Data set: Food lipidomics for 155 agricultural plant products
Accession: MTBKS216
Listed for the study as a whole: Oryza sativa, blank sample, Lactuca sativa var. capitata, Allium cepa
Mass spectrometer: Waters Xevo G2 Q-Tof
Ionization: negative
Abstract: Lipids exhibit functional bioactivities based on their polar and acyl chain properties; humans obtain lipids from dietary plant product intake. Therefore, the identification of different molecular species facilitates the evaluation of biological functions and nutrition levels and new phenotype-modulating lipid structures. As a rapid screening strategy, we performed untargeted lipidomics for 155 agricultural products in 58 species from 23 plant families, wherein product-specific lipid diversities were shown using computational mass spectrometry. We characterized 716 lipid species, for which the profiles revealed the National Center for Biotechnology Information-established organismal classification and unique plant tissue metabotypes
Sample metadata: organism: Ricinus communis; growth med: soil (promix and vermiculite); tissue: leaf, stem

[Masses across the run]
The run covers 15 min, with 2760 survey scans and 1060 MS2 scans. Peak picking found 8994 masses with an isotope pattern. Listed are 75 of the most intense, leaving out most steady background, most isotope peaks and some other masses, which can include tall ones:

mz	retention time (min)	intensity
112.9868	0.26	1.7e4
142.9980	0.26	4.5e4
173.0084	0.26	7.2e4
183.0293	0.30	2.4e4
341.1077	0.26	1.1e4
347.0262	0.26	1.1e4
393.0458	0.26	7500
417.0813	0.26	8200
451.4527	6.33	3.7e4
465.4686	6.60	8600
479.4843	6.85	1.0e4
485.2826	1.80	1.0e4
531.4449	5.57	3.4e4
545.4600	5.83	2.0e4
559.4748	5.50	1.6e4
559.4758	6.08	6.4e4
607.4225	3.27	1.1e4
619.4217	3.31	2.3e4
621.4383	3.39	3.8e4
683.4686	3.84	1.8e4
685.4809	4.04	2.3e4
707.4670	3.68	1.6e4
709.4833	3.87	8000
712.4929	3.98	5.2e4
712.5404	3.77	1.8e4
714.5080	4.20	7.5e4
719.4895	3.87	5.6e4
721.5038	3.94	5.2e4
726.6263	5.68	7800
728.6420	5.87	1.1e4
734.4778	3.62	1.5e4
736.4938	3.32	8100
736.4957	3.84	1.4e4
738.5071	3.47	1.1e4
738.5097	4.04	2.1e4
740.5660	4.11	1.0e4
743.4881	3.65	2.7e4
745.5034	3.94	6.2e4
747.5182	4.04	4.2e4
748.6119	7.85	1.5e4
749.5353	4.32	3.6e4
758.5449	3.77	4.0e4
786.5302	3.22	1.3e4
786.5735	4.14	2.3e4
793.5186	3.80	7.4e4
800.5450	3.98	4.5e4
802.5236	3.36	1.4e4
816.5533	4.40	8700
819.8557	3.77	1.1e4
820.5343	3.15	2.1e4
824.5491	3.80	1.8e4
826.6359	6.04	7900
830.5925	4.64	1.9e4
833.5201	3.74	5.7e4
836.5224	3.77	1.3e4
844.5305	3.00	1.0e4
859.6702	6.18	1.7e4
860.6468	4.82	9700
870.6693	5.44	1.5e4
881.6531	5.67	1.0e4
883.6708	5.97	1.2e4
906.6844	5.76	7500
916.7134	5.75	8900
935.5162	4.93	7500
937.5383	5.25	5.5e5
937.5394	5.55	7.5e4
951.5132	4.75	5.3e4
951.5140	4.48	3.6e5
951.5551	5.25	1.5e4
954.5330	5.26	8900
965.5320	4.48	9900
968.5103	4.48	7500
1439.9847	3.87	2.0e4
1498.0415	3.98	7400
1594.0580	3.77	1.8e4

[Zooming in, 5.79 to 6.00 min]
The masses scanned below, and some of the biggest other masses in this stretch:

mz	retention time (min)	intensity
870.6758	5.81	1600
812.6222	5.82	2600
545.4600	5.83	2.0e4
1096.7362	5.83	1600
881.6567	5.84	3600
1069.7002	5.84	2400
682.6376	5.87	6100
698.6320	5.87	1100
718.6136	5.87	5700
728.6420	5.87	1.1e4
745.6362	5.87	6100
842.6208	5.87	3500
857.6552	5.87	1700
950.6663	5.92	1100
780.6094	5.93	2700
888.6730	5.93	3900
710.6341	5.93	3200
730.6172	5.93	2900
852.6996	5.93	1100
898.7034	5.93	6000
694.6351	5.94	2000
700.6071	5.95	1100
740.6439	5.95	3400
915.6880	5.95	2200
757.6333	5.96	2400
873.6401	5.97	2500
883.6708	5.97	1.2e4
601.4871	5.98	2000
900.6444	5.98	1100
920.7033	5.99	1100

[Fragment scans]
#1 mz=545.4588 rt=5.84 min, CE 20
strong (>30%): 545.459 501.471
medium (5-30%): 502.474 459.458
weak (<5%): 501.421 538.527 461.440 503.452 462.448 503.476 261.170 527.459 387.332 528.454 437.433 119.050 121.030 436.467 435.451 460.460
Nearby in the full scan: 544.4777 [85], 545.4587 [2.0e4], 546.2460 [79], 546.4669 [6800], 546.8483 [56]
Ion C35H61O4-, likely [M-H]- of C35H62O4; structure open. This scan alone may not settle the call. Confidence 0.71.
Fragment ions:
- 545.459 C35H61O4- precursor
- 501.471 C34H61O2- (loss of CO2)
- 461.440 C31H57O2- (loss of C4H4O2)
- 459.458 C32H59O- (loss of C3H2O3)
Structure candidates for C35H62O4 [M-H]-, most likely first:
- (2,3,4,5-tetraheptyl-6-hydroxyphenyl) hydrogen carbonate, CCCCCCCc1c(O)c(OC(=O)O)c(CCCCCCC)c(CCCCCCC)c1CCCCCCC: 0.11
- something else: 0.89

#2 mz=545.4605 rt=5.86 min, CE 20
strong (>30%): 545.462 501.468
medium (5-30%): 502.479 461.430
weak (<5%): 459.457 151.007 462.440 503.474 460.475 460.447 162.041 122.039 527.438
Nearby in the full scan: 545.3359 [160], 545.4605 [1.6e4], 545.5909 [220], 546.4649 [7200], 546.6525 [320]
Tentative composition C35H61O4-. This scan alone may not settle the call. Confidence 0.82.
Fragment ions:
- 545.462 C35H61O4- precursor
- 501.468 C34H61O2- (loss of CO2)
- 459.457 C32H59O- (loss of C3H2O3)

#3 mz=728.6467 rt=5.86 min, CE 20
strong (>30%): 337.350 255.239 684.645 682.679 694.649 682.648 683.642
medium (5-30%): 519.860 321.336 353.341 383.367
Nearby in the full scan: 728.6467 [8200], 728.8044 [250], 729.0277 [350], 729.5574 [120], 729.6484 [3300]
Composition C43H86NO7-; not identified further. This scan alone may not settle the call.

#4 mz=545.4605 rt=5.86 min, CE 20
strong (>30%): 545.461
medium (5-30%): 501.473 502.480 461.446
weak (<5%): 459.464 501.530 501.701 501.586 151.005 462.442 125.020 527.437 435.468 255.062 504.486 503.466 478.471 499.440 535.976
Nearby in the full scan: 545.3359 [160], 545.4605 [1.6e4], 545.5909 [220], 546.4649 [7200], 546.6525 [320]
Tentative composition C35H61O4-. This scan alone may not settle the call.

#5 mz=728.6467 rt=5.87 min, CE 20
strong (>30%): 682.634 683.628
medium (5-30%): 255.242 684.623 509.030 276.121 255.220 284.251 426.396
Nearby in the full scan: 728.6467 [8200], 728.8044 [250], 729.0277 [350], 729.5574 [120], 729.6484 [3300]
Composition C43H86NO7-; not identified further. Confidence 0.94. Likely class: Sphingolipids. This scan alone may not settle the call.
Fragment ions:
- 682.634 C42H84NO5- (loss of CH2O2)
- 426.396 C26H52NO3-
- 284.251 C21H32-•

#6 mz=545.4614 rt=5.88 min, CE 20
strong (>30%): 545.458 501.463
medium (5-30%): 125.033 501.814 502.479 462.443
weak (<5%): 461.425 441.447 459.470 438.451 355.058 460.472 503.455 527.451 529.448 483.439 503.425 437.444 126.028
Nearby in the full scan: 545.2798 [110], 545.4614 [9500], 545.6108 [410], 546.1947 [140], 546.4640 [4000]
Tentative composition C35H61O4-. This scan alone may not settle the call.

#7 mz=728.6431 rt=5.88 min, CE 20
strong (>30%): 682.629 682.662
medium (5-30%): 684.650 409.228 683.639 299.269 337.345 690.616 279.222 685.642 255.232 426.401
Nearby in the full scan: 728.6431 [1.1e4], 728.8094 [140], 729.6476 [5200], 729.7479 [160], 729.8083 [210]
Composition C43H86NO7-; not identified further. This scan alone may not settle the call.

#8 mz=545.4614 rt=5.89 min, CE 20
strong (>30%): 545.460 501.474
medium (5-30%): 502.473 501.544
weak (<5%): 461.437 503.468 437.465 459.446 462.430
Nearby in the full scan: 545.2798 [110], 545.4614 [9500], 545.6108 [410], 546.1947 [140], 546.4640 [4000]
Tentative composition C35H61O4-.

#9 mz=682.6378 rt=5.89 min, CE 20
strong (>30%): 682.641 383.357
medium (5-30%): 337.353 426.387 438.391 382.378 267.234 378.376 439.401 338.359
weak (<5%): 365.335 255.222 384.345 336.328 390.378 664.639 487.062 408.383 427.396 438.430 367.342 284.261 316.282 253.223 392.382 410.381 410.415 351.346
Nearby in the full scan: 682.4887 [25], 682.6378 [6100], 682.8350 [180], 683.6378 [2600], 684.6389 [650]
Comes out with scan 3, and the two masses fit one molecule, C42H85NO5, as [M+HCOO]- there and [M-H]- here. So this ion is probably C42H84NO5-.

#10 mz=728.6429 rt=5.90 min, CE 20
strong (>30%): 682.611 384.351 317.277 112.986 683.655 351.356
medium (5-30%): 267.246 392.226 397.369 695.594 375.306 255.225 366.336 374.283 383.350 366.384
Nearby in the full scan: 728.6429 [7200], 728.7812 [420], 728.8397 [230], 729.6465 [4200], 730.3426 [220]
Composition C43H86NO7-; not identified further. This scan alone may not settle the call.

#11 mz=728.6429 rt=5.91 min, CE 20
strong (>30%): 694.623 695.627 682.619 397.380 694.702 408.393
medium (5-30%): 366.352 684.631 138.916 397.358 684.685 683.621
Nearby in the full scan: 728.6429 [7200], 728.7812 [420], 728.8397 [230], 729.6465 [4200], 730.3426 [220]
Composition C43H86NO7-; not identified further. This scan alone may not settle the call. Much of the strong signal is not assigned to this ion.

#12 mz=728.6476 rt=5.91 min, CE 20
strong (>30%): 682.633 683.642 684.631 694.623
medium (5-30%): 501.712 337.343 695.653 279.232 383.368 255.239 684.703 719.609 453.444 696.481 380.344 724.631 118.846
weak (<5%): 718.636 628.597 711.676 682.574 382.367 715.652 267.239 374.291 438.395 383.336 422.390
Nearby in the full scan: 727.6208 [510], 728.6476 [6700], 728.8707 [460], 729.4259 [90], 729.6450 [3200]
Composition C43H86NO7-; not identified further. Confidence 0.96. Likely class: Sphingolipids. This scan alone may not settle the call.
Fragment ions:
- 682.633 C42H84NO5- (loss of CH2O2)
- 438.395 C27H52NO3-
- 383.368 C28H47-
- 382.367 C24H48NO2-
- 374.291 C20H40NO5-
- 279.232 C18H31O2-

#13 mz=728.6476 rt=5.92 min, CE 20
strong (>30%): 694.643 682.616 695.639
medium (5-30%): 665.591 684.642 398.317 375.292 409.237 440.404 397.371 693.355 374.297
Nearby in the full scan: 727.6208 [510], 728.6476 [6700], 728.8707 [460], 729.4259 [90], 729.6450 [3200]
Tentative composition C43H86NO7-. This scan alone may not settle the call.

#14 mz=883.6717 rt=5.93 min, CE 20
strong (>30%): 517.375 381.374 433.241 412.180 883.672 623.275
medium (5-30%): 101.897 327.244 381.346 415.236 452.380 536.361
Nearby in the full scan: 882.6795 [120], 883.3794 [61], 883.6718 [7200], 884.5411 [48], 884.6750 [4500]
[M+HCOO]- of C53H90O7; a weak lead is CCCCCC=CCC=CCCCCCCCC(=O)OCC1OC(OC2CCC3(C)C(=CCC4C3CCC3(C)C(C(C)CCC(CC)C(C)C)CCC43)C2)C(O)C(O)C1O or something close to it. This scan alone may not settle the call. Confidence 0.70.
Fragment ions:
- 883.672 C54H91O9- precursor
- 517.375 C28H53O8-
- 415.236 C21H35O8-
- 381.374 C25H49O2-

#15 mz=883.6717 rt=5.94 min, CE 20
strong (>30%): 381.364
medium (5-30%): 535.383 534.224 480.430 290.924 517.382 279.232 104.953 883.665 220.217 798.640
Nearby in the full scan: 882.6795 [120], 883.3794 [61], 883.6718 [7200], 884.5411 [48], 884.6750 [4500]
Tentative composition C54H91O9-. This scan alone may not settle the call. Much of the strong signal is not assigned to this ion.

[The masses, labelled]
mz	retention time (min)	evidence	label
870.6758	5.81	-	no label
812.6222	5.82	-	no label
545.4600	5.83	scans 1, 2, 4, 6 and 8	probably C35H62O4 [M-H]-
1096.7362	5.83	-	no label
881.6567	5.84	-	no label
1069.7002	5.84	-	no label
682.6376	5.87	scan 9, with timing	probably [M-H]- of the molecule that gives 728.6420 (C42H85NO5)
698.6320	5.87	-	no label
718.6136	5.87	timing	probably [M+Cl]- of the molecule that gives 728.6420 (C42H85NO5)
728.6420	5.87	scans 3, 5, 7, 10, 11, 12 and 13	probably C43H86NO7-, which with 682.6376, 718.6136 and 745.6362 fits [M+HCOO]- of C42H85NO5
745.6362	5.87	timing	probably [M+NO3]- of the molecule that gives 728.6420 (C42H85NO5)
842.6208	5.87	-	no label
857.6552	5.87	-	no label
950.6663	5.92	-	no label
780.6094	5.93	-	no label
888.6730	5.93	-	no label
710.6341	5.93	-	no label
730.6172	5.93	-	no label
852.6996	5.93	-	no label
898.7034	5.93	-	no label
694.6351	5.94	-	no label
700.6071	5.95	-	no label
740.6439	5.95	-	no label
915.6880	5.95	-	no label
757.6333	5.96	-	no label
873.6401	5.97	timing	probably [M+Cl]- of the molecule that gives 883.6708 (C53H90O7)
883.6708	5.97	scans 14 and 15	tentatively CCCCCC=CCC=CCCCCCCCC(=O)OCC1OC(OC2CCC3(C)C(=CCC4C3CCC3(C)C(C(C)CCC(CC)C(C)C)CCC43)C2)C(O)C(O)C1O or an isomer, C53H90O7 [M+HCOO]-
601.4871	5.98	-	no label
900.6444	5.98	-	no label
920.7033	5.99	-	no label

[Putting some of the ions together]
- At 5.87 min, 4 masses probably come from one molecule, C42H85NO5: 728.6420 [M+HCOO]-, 682.6376 [M-H]-, 718.6136 [M+Cl]- and 745.6362 [M+NO3]-.
- At 5.97 min, 2 masses probably come from one molecule, tentatively CCCCCC=CCC=CCCCCCCCC(=O)OCC1OC(OC2CCC3(C)C(=CCC4C3CCC3(C)C(C(C)CCC(CC)C(C)C)CCC43)C2)C(O)C(O)C1O or an isomer (C53H90O7): 883.6708 [M+HCOO]- and 873.6401 [M+Cl]-.